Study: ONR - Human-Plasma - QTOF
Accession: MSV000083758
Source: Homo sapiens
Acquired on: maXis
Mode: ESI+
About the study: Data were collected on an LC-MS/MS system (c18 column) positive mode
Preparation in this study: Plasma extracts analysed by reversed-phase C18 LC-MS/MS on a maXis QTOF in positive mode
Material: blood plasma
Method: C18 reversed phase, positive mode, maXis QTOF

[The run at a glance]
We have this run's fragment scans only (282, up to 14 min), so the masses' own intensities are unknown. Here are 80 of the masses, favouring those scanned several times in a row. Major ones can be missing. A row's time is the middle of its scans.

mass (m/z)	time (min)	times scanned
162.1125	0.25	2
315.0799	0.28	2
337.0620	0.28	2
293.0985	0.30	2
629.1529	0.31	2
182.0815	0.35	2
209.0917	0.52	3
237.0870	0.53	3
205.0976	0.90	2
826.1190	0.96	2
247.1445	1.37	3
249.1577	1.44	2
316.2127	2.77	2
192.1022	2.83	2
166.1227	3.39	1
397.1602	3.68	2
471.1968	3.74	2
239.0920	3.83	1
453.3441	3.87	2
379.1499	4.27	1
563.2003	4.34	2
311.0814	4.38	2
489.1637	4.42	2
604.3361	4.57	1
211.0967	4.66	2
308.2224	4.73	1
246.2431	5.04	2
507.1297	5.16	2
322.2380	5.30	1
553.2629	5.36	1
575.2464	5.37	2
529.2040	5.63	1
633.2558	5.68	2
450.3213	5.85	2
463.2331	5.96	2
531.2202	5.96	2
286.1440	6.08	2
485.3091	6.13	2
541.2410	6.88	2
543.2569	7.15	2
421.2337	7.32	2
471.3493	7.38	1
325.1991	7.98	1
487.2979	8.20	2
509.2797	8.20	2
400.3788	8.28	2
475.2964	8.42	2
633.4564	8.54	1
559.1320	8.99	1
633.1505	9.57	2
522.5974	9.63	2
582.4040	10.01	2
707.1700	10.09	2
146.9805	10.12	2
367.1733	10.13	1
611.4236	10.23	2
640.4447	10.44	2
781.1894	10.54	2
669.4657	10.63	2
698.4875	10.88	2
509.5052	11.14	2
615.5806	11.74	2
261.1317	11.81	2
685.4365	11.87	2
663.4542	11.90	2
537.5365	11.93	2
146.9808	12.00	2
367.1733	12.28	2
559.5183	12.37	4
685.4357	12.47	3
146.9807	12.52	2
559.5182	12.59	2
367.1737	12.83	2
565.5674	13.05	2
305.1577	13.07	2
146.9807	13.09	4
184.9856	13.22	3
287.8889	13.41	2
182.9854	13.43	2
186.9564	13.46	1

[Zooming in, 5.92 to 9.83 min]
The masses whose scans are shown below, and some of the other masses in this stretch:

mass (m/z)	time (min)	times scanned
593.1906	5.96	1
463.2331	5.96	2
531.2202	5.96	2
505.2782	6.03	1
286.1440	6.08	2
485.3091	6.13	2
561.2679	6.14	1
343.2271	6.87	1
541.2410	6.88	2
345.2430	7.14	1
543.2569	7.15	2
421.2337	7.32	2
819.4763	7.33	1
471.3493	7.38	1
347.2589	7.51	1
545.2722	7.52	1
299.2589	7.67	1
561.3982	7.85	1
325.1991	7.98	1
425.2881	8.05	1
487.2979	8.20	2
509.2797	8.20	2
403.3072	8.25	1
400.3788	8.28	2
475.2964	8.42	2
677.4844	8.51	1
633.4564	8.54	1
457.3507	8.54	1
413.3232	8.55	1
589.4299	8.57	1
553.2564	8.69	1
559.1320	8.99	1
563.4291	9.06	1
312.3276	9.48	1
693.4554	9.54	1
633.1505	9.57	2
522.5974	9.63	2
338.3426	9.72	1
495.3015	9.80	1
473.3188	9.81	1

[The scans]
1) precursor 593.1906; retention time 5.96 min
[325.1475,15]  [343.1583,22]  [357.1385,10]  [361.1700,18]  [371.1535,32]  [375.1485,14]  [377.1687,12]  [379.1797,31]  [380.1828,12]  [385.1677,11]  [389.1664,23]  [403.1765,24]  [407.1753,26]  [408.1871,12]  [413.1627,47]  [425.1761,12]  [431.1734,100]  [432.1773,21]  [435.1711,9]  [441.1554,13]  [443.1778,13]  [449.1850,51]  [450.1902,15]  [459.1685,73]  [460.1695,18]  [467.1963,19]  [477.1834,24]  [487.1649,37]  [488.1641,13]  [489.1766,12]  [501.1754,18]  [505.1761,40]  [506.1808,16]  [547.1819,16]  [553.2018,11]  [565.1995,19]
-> Tentative formulas, best first: C32H30N2NaO8+, score 0.43. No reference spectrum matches.

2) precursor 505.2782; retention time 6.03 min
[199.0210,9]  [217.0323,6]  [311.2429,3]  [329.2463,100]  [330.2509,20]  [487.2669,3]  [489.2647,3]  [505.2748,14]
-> C26H42NaO8+; most likely C26H42O8 as [M+Na]+. No structure assigned.
Peaks: 199.0210 C6H8NaO6+; 217.0323 C6H10NaO7+; 329.2463 C20H34NaO2+ loss of C6H8O6; 505.2748 C26H42NaO8+ (precursor)

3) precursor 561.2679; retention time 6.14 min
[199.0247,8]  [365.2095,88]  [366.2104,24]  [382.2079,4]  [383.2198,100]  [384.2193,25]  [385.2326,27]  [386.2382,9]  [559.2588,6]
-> Ion formula probably C28H42NaO10+.
Peaks: 199.0247 C8H7O6+; 365.2095 C22H30NaO3+ loss of C6H12O7; 383.2198 C22H32NaO4+ loss of C6H10O6

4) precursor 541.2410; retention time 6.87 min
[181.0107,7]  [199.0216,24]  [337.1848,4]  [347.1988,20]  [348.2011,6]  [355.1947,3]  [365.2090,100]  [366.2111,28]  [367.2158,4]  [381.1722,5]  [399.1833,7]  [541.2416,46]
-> C28H38NaO9+; most likely C28H38O9 as [M+Na]+. No structure assigned.
Peaks: 181.0107 C6H6NaO5+; 199.0216 C6H8NaO6+; 347.1988 C22H28NaO2+ loss of C6H10O7; 365.2090 C22H30NaO3+ loss of C6H8O6; 541.2416 C28H38NaO9+ (precursor)

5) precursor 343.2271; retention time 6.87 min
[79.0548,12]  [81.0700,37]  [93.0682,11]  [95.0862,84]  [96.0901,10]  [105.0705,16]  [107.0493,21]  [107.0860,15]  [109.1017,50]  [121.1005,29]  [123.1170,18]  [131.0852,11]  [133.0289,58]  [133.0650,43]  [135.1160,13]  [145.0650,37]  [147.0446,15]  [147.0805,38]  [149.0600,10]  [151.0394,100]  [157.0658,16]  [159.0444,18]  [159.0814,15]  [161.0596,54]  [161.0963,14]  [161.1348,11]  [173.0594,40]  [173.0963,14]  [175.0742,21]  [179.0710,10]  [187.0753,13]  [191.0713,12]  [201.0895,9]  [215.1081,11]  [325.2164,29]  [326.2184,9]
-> C22H30O3, seen as [M+H]+. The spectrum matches 2-Hydroxy-6-[(8Z,11Z)-8,11,14-pentadecatrien-1-yl]benzoic acid, C=CCC=CCC=CCCCCCCCc1cccc(O)c1C(=O)O (MSI level 2). Branching and double-bond position are not determined by this spectrum.
Peaks: 79.0548 C6H7+; 81.0700 C6H9+; 95.0862 C7H11+; 105.0705 C8H9+; 107.0493 C7H7O+; 107.0860 C8H11+; 109.1017 C8H13+; 121.1005 C9H13+; 123.1170 C9H15+; 131.0852 C10H11+; 133.0289 C8H5O2+; 133.0650 C9H9O+; 145.0650 C10H9O+ loss of C12H22O2; 147.0446 C9H7O2+ loss of C13H24O; 147.0805 C10H11O+ loss of C12H20O2; 149.0600 C9H9O2+ loss of C13H22O; 151.0394 C8H7O3+ loss of C14H24; 157.0658 C11H9O+ loss of C11H22O2; 159.0444 C10H7O2+ loss of C12H24O; 159.0814 C11H11O+ loss of C11H20O2; 161.0596 C10H9O2+ loss of C12H22O; 161.0963 C11H13O+ loss of C11H18O2; 173.0594 C11H9O2+ loss of C11H22O; 179.0710 C10H11O3+ loss of C12H20; 187.0753 C12H11O2+ loss of C10H20O; 191.0713 C11H11O3+ loss of C11H20; 325.2164 C22H29O2+ loss of H2O

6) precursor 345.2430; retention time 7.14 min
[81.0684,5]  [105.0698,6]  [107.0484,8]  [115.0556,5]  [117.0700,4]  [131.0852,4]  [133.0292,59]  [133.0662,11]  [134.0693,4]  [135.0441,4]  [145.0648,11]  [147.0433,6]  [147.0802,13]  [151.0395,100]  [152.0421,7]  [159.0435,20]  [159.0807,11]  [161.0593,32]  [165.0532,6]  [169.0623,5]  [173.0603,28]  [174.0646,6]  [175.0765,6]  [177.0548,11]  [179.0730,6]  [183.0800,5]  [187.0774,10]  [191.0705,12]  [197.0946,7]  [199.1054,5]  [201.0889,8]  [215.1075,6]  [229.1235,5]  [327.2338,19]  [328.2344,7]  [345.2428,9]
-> Composition C22H33O3+; not identified further.
Peaks: 105.0698 C8H9+; 107.0484 C7H7O+; 117.0700 C9H9+; 131.0852 C10H11+; 133.0292 C8H5O2+; 135.0441 C8H7O2+; 145.0648 C10H9O+; 147.0433 C9H7O2+ loss of C13H26O; 147.0802 C10H11O+ loss of C12H22O2; 151.0395 C8H7O3+ loss of C14H26; 159.0435 C10H7O2+ loss of C12H26O; 159.0807 C11H11O+ loss of C11H22O2; 161.0593 C10H9O2+ loss of C12H24O; 173.0603 C11H9O2+ loss of C11H24O; 175.0765 C11H11O2+ loss of C11H22O; 177.0548 C10H9O3+ loss of C12H24; 183.0800 C13H11O+; 191.0705 C11H11O3+ loss of C11H22; 215.1075 C14H15O2+ loss of C8H18O; 229.1235 C15H17O2+ loss of C7H16O; 345.2428 C22H33O3+ (precursor)
Ranked candidates: anacardic acid diene, CCCC=CCC=CCCCCCCCc1cccc(O)c1C(=O)O as [M+H]+ 0.45; 6-((Z)-14-hydroxypentadec-8-en-1-yl)salicylic acid, CC(O)CCCCC=CCCCCCCCc1cccc(O)c1C(=O)O as [M+H-H2O]+ 0.04; 2-hydroxy-6-[(E)-7-hydroxypentadec-8-enyl]benzoic acid, CCCCCCC=CC(O)CCCCCCc1cccc(O)c1C(=O)O as [M+H-H2O]+ 0.03; not listed 0.48

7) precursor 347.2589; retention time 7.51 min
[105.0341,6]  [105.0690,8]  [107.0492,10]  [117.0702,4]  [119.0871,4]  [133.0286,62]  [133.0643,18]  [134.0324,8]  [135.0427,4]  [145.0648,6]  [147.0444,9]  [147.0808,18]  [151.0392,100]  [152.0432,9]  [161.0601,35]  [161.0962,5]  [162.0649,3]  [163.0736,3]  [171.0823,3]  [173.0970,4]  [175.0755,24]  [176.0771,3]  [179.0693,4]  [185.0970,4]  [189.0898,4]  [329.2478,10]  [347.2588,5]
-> Level 3: C22H34O3 | [M+H]+ | Ginkgolic acid or isomer | CCCCCCC=CCCCCCCCc1cccc(O)c1C(=O)O Branching and double-bond position are not determined by this spectrum.
Peaks: 107.0492 C7H7O+; 117.0702 C9H9+; 133.0286 C8H5O2+; 133.0643 C9H9O+; 145.0648 C10H9O+; 147.0808 C10H11O+; 151.0392 C8H7O3+ loss of C14H28; 161.0601 C10H9O2+ loss of C12H26O; 161.0962 C11H13O+ loss of C11H22O2; 173.0970 C12H13O+ loss of C10H22O2; 175.0755 C11H11O2+ loss of C11H24O; 185.0970 C13H13O+; 329.2478 C22H33O2+ loss of H2O; 347.2588 C22H35O3+ (precursor)

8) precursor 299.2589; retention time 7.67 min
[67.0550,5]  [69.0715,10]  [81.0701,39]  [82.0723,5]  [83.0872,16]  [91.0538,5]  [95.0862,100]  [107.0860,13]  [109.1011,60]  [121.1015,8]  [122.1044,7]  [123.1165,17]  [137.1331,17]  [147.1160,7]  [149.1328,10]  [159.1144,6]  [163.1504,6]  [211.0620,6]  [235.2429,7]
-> Composition C18H35O3+; not identified further.
Peaks: 67.0550 C5H7+; 81.0701 C6H9+; 91.0538 C7H7+; 95.0862 C7H11+; 107.0860 C8H11+; 109.1011 C8H13+ loss of C10H22O3; 121.1015 C9H13+; 123.1165 C9H15+ loss of C9H20O3; 137.1331 C10H17+ loss of C8H18O3; 149.1328 C11H17+; 235.2429 C17H31+ loss of CH2O2 + H2O

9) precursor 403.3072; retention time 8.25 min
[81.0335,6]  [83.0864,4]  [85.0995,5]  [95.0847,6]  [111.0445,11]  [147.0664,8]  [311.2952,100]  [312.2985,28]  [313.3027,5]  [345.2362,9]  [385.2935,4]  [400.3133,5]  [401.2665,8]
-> Tentative formulas, best first: C23H39N4O2+, score 0.56; C22H43O6+, score 0.21. The first would be C23H38N4O2 as [M+H]+. Under C23H39N4O2+: fragments: 147.0664 C7H7N4+, 111.0445 C6H7O2+, 95.0847 C7H11+, 83.0864 C6H11+, 81.0335 C5H5O+. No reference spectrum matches.

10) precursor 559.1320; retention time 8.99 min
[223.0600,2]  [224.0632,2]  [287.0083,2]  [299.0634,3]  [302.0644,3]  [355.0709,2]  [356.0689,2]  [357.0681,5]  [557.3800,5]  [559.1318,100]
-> Likely siloxane background ion. This scan alone may not settle the call.

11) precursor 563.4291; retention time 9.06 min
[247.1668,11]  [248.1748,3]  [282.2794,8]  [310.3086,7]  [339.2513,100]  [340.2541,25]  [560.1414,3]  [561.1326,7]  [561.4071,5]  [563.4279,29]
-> C32H60NaO6+; most likely C32H60O6 as [M+Na]+. No structure assigned. This scan alone may not settle the call.
Peaks: 247.1668 C14H24NaO2+; 339.2513 C18H36NaO4+; 563.4279 C32H60NaO6+ (precursor)

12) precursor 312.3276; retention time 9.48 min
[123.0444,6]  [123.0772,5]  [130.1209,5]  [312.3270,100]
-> Ion formula probably C20H42NO+. This scan alone may not settle the call.

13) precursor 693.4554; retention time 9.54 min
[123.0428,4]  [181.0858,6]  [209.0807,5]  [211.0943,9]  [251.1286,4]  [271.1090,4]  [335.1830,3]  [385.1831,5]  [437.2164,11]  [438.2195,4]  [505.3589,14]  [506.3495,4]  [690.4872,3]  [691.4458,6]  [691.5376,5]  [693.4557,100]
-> Composition C37H66NaO10+; not identified further. This scan alone may not settle the call.
Peaks: 123.0428 C5H8NaO2+; 181.0858 C10H13O3+; 209.0807 C11H13O4+; 211.0943 C9H16NaO4+; 251.1286 C14H19O4+; 335.1830 C17H28NaO5+; 385.1831 C17H30NaO8+; 437.2164 C21H34NaO8+; 693.4557 C37H66NaO10+ (precursor)

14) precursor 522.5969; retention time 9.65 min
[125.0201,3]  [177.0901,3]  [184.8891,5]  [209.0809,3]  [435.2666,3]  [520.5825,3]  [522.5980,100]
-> Ion formula probably C36H76N+. This scan alone may not settle the call.

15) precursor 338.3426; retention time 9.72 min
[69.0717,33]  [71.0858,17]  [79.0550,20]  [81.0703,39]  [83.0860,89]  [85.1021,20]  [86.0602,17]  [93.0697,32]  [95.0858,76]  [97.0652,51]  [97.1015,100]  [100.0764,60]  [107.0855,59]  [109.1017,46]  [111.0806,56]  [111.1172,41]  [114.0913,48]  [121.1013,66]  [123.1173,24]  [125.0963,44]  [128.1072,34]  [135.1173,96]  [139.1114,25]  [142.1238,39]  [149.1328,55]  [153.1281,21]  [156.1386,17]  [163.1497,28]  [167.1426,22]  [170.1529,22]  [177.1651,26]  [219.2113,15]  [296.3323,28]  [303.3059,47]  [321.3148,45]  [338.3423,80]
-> C22H44NO+; most likely C22H43NO as [M+H]+. No structure assigned.
Peaks: 71.0858 C5H11+; 79.0550 C6H7+; 81.0703 C6H9+; 83.0860 C6H11+; 85.1021 C6H13+; 86.0602 C4H8NO+; 93.0697 C7H9+; 95.0858 C7H11+; 97.0652 C6H9O+; 97.1015 C7H13+; 100.0764 C5H10NO+; 107.0855 C8H11+; 109.1017 C8H13+; 111.0806 C7H11O+; 111.1172 C8H15+; 114.0913 C6H12NO+; 121.1013 C9H13+; 123.1173 C9H15+; 125.0963 C8H13O+; 128.1072 C7H14NO+; 135.1173 C10H15+; 139.1114 C9H15O+ loss of C13H29N; 142.1238 C8H16NO+ loss of C14H28; 149.1328 C11H17+; 153.1281 C10H17O+ loss of C12H27N; 156.1386 C9H18NO+ loss of C13H26; 167.1426 C11H19O+ loss of C11H25N; 296.3323 C20H42N+ loss of C2H2O; 303.3059 C22H39+ loss of H2O + NH3; 321.3148 C22H41O+ loss of NH3; 338.3423 C22H44NO+ (precursor)

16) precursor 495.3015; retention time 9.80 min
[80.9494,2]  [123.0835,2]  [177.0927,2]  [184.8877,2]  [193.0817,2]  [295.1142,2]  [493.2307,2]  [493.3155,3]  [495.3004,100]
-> Ion formula probably C33H39N2O2+. This scan alone may not settle the call.

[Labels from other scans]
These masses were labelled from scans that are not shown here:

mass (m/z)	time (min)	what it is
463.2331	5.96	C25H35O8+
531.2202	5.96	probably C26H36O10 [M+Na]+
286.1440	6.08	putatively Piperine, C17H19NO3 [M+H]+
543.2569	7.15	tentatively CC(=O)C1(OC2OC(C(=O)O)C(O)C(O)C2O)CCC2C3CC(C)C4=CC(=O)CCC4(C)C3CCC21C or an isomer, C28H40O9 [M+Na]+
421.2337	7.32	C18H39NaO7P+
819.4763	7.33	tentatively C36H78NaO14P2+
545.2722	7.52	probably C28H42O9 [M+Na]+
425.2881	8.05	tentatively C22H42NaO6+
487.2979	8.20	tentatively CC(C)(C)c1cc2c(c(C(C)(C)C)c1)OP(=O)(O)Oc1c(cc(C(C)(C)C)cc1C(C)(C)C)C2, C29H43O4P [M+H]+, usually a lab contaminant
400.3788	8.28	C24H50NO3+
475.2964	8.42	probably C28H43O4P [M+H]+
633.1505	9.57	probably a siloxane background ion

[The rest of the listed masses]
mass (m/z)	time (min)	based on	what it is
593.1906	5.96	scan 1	unassigned
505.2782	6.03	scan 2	probably C26H42O8 [M+Na]+
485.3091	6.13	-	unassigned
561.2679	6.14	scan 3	tentatively C28H42NaO10+
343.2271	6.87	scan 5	putatively 2-Hydroxy-6-[(8Z,11Z)-8,11,14-pentadecatrien-1-yl]benzoic acid or an isomer, C22H30O3 [M+H]+
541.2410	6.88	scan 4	probably C28H38O9 [M+Na]+
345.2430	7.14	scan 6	C22H33O3+
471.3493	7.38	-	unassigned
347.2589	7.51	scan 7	tentatively Ginkgolic acid or an isomer, C22H34O3 [M+H]+
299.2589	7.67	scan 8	C18H35O3+
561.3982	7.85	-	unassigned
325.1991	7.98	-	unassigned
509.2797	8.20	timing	probably [M+Na]+ of the molecule that gives 487.2979 (C29H43O4P), usually a lab contaminant
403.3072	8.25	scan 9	unassigned
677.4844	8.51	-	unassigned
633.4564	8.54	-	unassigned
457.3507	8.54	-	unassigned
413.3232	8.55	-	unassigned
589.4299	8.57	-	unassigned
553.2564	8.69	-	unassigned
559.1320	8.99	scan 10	probably a siloxane background ion
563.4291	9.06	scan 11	probably C32H60O6 [M+Na]+
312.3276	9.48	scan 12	tentatively C20H42NO+
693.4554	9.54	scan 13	probably C37H66NaO10+
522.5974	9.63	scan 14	tentatively C36H76N+
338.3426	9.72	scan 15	probably C22H43NO [M+H]+
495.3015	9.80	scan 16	tentatively C33H39N2O2+
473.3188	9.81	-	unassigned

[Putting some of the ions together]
- At 8.20 min, 2 masses probably come from one molecule, tentatively CC(C)(C)c1cc2c(c(C(C)(C)C)c1)OP(=O)(O)Oc1c(cc(C(C)(C)C)cc1C(C)(C)C)C2 (C29H43O4P), usually a lab contaminant: 487.2979 [M+H]+ and 509.2797 [M+Na]+.